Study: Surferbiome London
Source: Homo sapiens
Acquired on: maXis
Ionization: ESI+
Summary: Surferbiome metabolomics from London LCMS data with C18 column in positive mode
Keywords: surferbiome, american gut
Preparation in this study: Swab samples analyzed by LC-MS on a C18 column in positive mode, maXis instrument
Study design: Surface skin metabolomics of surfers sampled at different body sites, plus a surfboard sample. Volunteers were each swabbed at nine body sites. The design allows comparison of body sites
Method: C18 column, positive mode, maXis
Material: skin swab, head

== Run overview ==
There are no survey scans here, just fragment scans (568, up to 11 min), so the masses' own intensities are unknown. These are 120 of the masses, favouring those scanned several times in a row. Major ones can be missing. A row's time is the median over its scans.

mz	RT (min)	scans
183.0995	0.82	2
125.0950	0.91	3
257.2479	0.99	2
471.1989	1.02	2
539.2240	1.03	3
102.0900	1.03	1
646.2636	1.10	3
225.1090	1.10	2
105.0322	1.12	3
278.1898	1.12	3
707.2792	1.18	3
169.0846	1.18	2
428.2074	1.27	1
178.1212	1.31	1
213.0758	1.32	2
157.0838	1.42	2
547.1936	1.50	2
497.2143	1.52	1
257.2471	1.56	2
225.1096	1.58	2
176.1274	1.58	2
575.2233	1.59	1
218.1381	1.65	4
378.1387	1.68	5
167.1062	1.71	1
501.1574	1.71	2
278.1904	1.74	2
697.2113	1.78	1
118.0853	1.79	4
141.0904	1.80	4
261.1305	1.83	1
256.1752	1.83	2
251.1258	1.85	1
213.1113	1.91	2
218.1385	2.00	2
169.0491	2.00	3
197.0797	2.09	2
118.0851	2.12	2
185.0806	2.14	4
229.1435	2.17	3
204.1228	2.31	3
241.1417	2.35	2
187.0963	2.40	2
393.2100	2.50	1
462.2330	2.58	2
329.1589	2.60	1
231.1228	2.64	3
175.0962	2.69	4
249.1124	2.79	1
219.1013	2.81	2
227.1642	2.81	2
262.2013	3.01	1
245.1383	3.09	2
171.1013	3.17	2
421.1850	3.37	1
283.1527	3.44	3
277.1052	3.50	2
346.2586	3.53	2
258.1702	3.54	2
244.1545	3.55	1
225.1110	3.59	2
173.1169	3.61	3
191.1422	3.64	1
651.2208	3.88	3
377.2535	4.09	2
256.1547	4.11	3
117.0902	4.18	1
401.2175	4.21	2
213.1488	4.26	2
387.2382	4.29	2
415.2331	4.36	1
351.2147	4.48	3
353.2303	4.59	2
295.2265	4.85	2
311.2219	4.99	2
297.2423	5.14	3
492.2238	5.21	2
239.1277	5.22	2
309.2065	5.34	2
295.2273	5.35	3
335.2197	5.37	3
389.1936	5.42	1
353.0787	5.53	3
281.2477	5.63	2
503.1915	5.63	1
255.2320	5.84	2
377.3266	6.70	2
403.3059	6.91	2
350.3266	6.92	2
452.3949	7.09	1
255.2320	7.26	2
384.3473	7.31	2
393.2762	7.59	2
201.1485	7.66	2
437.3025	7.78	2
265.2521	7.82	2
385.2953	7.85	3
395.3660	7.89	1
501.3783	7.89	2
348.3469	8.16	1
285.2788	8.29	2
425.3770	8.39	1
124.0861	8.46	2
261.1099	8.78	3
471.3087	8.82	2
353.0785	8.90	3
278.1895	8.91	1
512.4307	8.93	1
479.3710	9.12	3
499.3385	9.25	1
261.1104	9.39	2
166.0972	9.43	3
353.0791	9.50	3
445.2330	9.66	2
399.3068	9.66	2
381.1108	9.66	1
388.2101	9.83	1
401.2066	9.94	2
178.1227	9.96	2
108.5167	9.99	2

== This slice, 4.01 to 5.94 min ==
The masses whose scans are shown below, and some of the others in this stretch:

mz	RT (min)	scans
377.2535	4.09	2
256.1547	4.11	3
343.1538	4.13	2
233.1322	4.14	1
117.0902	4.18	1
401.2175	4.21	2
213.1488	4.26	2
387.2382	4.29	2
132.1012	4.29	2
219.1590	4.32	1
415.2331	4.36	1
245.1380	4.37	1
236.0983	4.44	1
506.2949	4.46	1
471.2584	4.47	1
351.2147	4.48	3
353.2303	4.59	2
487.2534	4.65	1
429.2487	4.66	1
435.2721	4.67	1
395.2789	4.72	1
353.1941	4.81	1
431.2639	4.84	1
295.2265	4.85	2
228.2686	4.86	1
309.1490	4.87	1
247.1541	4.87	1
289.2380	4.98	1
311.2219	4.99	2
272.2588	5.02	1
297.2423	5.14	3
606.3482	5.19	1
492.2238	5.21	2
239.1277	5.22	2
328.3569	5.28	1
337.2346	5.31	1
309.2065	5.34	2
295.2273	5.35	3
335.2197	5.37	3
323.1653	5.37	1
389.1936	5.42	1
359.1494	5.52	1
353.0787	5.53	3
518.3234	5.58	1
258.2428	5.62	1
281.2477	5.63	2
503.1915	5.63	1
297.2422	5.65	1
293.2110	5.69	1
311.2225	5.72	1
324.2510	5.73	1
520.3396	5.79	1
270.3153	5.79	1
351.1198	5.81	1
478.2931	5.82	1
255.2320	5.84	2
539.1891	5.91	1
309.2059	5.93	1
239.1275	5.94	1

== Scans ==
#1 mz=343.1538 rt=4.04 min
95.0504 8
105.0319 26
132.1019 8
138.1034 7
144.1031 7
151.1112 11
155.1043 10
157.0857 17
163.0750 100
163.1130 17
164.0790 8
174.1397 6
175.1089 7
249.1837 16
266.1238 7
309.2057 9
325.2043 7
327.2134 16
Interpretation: [M+H]+ of C20H22O5; probably Di(propylene glycol) dibenzoate, CC(COCC(C)OC(=O)c1ccccc1)OC(=O)c1ccccc1 or a near isomer.
Peak assignments:
163.0750 C10H11O2+ loss of C10H12O3
157.0857 C8H13O3+ loss of C12H10O2
151.1112 C10H15O+ loss of C10H8O4
Chance of each structure for C20H22O5 [M+H]+:
Di(propylene glycol) dibenzoate, CC(COCC(C)OC(=O)c1ccccc1)OC(=O)c1ccccc1 43%
3-(3-benzoyloxypropoxy)propyl benzoate, O=C(OCCCOCCCOC(=O)c1ccccc1)c1ccccc1 7%
2-(2-benzoyloxypropoxy)propyl benzoate, CC(COC(=O)c1ccccc1)OCC(C)OC(=O)c1ccccc1 7%
not listed 43%

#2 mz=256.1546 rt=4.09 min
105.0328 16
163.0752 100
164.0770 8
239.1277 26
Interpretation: Ion formula C13H22NO4+; adduct and structure open. Class: Benzene and substituted derivatives.
Peak assignments:
239.1277 C13H19O4+ loss of NH3
163.0752 C10H11O2+
105.0328 C7H5O+

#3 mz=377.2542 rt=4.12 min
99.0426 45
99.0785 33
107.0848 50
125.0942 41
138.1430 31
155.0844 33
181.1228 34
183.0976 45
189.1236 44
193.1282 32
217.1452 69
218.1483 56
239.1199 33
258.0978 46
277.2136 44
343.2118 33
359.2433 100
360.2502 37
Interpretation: Ion formula C19H37O7+; adduct and structure open. A better scan would help confirm this. Much of the strong signal is not assigned to this ion.

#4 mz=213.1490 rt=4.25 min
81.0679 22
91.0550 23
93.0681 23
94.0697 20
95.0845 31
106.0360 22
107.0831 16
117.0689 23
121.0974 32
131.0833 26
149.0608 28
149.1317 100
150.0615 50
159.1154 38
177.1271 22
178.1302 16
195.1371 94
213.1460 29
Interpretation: Ion formula C12H21O3+; adduct and structure open. A better scan would help confirm this.

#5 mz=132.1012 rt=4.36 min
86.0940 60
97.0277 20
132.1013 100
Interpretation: Best ion formula, uncertain: C6H14NO2+. A better scan would help confirm this.

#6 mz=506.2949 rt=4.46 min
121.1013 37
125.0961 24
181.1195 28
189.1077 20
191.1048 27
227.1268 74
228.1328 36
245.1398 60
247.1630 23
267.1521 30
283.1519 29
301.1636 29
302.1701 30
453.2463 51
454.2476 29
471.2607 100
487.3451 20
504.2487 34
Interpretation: Best ion formula, uncertain: C24H44NO10+. A better scan would help confirm this.

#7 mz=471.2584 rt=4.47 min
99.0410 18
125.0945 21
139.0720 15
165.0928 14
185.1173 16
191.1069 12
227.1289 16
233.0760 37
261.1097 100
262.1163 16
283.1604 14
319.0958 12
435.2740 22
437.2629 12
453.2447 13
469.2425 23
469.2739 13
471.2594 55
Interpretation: Neutral losses: H2O to 453.2447. No formula scored well. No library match.

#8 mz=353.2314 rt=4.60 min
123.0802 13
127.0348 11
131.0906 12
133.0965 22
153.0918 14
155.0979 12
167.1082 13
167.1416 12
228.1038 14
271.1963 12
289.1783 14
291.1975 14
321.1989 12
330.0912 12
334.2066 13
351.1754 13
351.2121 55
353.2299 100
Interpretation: Best ion formula, uncertain: C20H33O5+. The call may need more than this one scan. Much of the strong signal is not assigned to this ion.

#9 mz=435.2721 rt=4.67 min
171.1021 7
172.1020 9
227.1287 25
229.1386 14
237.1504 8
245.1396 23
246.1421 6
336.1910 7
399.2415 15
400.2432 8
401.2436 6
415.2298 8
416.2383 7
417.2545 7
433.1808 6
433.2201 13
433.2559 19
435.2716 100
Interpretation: No formula scored well. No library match.

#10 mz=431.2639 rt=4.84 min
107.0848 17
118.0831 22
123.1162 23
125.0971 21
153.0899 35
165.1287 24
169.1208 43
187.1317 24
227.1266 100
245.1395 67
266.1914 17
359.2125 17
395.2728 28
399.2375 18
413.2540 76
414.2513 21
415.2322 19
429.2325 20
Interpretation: Neutral losses: CH4O to 399.2375. Fragments with one fitting formula: 123.1162 C9H15+, 107.0848 C8H11+. No formula scored well. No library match.

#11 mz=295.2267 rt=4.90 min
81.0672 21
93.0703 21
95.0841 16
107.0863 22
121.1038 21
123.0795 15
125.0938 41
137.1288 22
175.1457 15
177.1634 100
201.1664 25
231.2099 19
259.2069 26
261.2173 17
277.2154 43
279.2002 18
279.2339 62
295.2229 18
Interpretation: Ion formula C18H31O3+; adduct and structure open.

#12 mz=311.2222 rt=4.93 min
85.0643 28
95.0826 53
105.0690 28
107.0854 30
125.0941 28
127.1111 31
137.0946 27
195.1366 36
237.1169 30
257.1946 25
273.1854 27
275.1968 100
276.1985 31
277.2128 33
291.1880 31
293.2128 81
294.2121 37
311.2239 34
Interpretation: Best ion formula, uncertain: C18H31O4+.

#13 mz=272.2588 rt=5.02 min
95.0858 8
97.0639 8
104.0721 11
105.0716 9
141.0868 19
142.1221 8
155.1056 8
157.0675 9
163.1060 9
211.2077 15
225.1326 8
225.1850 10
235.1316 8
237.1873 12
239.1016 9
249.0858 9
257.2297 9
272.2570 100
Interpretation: Ion formula C16H34NO2+; adduct and structure open.

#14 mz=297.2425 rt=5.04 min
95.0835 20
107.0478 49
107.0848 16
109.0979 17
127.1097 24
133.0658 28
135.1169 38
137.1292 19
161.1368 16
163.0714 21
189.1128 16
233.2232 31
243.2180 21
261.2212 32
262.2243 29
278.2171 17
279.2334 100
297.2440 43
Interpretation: Ion formula C18H33O3+; adduct and structure open. Much of the strong signal is not assigned to this ion.

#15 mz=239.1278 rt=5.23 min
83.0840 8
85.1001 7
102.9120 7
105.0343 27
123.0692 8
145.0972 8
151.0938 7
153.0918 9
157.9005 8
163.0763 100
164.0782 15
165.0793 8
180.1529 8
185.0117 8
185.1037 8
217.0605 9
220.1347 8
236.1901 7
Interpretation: Ion formula C13H19O4+; adduct and structure open. A better scan would help confirm this.

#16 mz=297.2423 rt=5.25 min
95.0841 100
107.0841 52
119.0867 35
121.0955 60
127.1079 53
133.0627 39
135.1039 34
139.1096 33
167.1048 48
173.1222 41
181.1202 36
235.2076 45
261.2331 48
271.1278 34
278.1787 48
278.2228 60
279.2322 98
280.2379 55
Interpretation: Best ion formula, uncertain: C18H33O3+. Much of the strong signal is not assigned to this ion.

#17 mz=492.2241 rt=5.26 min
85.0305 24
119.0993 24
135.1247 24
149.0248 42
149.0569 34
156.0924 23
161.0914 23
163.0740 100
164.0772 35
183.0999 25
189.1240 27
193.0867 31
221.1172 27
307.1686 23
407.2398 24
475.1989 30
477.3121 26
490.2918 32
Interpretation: Fragments with one fitting formula: 161.0914 C6H13N2O3+. No formula scored well. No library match.

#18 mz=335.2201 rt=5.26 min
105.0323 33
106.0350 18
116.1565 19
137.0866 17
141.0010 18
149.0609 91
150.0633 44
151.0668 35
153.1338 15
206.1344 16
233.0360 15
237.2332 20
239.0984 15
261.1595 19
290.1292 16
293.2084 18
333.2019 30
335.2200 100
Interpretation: Ion formula C18H32NaO4+; adduct and structure open. Another ion of the same compound would help confirm this.

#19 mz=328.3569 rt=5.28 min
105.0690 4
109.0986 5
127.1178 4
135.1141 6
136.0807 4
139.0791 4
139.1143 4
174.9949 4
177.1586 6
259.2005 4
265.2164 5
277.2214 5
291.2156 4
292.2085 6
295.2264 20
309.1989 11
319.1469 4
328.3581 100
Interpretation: Fragments with one fitting formula: 105.0690 C8H9+. No formula scored well. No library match.

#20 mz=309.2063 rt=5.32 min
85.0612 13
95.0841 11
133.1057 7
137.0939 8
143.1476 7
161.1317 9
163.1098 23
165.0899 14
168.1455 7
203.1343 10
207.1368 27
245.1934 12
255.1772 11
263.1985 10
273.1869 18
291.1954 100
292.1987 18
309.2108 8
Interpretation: Ion formula C18H29O4+; adduct and structure open.
Peak assignments:
291.1954 C18H27O3+ loss of H2O
263.1985 C17H27O2+ loss of CH2O2
207.1368 C13H19O2+ loss of C5H10O2
165.0899 C10H13O2+ loss of C8H16O2
161.1317 C12H17+ loss of C6H12O4
Chance of each structure for C18H28O4 [M+H]+:
9-A1-PhytoP, CCC1C=CC(=O)C1C=CC(O)CCCCCCCC(=O)O 6%
9-B1-PhytoP, CCC1=C(C=CC(O)CCCCCCCC(=O)O)C(=O)CC1 4%
not listed 90%

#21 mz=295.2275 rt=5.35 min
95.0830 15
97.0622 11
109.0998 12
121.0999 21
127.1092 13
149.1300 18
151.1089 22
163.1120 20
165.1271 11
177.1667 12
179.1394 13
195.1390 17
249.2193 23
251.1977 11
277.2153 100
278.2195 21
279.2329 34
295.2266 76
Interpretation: Ion formula C18H31O3+; adduct and structure open.

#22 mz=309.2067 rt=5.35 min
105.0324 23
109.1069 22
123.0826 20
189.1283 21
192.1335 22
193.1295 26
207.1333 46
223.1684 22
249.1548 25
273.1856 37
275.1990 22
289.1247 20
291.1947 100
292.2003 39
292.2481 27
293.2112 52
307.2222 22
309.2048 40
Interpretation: Ion formula C18H29O4+; adduct and structure open. Much of the strong signal is not assigned to this ion.

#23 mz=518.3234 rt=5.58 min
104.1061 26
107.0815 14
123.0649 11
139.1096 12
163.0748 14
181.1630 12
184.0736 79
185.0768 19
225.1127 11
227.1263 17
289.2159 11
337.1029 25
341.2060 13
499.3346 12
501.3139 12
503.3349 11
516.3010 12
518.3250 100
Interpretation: Level 3: LPC 18:3 | C26H48NO7P | [M+H]+.
Peak assignments:
518.3250 precursor
341.2060 C15H34O6P+ loss of C11H15NO
289.2159 C19H29O2+
227.1263 C12H19O4+
184.0736 C5H15NO4P+
163.0748 C10H11O2+
123.0649 C4H11O4+
104.1061 C5H14NO+

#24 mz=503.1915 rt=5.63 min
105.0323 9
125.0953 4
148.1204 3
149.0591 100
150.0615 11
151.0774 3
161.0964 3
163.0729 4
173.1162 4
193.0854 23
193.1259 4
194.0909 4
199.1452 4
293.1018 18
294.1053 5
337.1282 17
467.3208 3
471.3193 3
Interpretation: Likely formula C26H30O10 ([M+H]+, ion C26H31O10+).
Peak assignments:
337.1282 C17H21O7+ loss of C9H10O3
293.1018 C15H17O6+
193.0854 C11H13O3+
173.1162 C9H17O3+
149.0591 C9H9O2+
125.0953 C8H13O+
105.0323 C7H5O+
Chance of each structure for C26H30O10 [M+H]+:
O=C(CCC(=O)OCCOCCOC(=O)c1ccccc1)OCCOCCOC(=O)c1ccccc1 (in silico) 22%
not listed 78%

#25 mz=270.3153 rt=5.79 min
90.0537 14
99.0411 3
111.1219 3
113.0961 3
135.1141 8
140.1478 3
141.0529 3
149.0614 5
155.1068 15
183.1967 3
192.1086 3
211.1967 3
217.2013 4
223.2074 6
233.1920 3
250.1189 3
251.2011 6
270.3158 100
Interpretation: Best ion formula, uncertain: C18H40N+.

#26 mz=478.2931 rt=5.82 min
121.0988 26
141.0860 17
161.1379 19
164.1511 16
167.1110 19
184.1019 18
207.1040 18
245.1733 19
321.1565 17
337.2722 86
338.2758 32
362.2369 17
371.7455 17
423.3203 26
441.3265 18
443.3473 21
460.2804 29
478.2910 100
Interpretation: lysophosphatidylethanolamine; LPE 18:2; C23H44NO7P; [M+H]+.
Peak assignments:
478.2910 precursor
460.2804 C23H43NO6P+ loss of H2O
337.2722 C21H37O3+ loss of C2H8NO4P
245.1733 C13H25O4+
207.1040 C15H13N+•

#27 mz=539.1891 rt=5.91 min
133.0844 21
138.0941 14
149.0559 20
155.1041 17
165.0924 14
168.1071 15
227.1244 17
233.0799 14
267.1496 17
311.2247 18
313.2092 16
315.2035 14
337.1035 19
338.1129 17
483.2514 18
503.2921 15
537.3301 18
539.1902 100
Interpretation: Best ion formula, uncertain: C27H32NaO10+. Another ion of the same compound would help confirm this. Much of the strong signal is not assigned to this ion.

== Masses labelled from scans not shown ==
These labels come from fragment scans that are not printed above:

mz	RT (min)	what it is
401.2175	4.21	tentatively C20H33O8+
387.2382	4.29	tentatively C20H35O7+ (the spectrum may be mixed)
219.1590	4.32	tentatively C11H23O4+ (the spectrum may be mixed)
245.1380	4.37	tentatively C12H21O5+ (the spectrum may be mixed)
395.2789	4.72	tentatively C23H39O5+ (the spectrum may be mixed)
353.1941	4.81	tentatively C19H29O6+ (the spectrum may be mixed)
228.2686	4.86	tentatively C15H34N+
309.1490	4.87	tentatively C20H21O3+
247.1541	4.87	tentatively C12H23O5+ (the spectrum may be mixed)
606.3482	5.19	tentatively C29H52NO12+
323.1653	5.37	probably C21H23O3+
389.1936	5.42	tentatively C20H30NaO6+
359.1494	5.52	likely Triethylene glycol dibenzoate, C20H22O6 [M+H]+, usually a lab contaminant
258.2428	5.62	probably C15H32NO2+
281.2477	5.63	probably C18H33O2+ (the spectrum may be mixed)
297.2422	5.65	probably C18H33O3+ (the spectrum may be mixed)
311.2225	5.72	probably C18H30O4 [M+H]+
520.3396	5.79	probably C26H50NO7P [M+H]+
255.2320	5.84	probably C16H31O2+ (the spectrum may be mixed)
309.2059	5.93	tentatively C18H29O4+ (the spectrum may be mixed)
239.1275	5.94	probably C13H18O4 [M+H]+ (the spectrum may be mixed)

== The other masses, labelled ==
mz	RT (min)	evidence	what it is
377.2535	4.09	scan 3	probably C19H37O7+ (the spectrum may be mixed)
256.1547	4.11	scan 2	C13H22NO4+
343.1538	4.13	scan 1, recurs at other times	likely Di(propylene glycol) dibenzoate or an isomer, C20H22O5 [M+H]+, usually a lab contaminant (perhaps background, or a peak's tail)
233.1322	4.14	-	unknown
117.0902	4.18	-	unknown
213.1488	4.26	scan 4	probably C12H21O3+
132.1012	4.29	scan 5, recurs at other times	tentatively C6H14NO2+ (perhaps background, or a peak's tail)
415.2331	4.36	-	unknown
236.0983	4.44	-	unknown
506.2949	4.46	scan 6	tentatively C24H44NO10+
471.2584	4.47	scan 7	unknown
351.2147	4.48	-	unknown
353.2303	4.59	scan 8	tentatively C20H33O5+ (the spectrum may be mixed)
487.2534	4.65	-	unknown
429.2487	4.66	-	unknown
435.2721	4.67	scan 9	unknown
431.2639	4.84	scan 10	unknown
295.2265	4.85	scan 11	probably C18H31O3+
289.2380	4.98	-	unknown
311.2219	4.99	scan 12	tentatively C18H31O4+
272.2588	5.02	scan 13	probably C16H34NO2+
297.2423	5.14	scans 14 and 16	probably C18H33O3+ (the spectrum may be mixed)
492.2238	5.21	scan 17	unknown
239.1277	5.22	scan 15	probably C13H19O4+
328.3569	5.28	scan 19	unknown
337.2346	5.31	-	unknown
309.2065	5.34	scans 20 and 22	C18H29O4+
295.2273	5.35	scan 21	probably C18H31O3+
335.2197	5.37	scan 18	probably C18H32NaO4+
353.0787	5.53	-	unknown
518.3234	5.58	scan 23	LPC 18:3, C26H48NO7P [M+H]+
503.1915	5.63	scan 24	probably C26H30O10 [M+H]+
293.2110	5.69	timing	probably [M+H-H2O]+ of the molecule that gives 311.2225 (C18H30O4)
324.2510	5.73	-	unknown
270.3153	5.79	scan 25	tentatively C18H40N+
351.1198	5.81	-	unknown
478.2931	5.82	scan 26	LPE 18:2, C23H44NO7P [M+H]+
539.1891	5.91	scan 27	tentatively C27H32NaO10+ (the spectrum may be mixed)

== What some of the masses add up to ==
- At 5.72 min, 2 masses probably come from one molecule, C18H30O4: 311.2225 [M+H]+ and 293.2110 [M+H-H2O]+.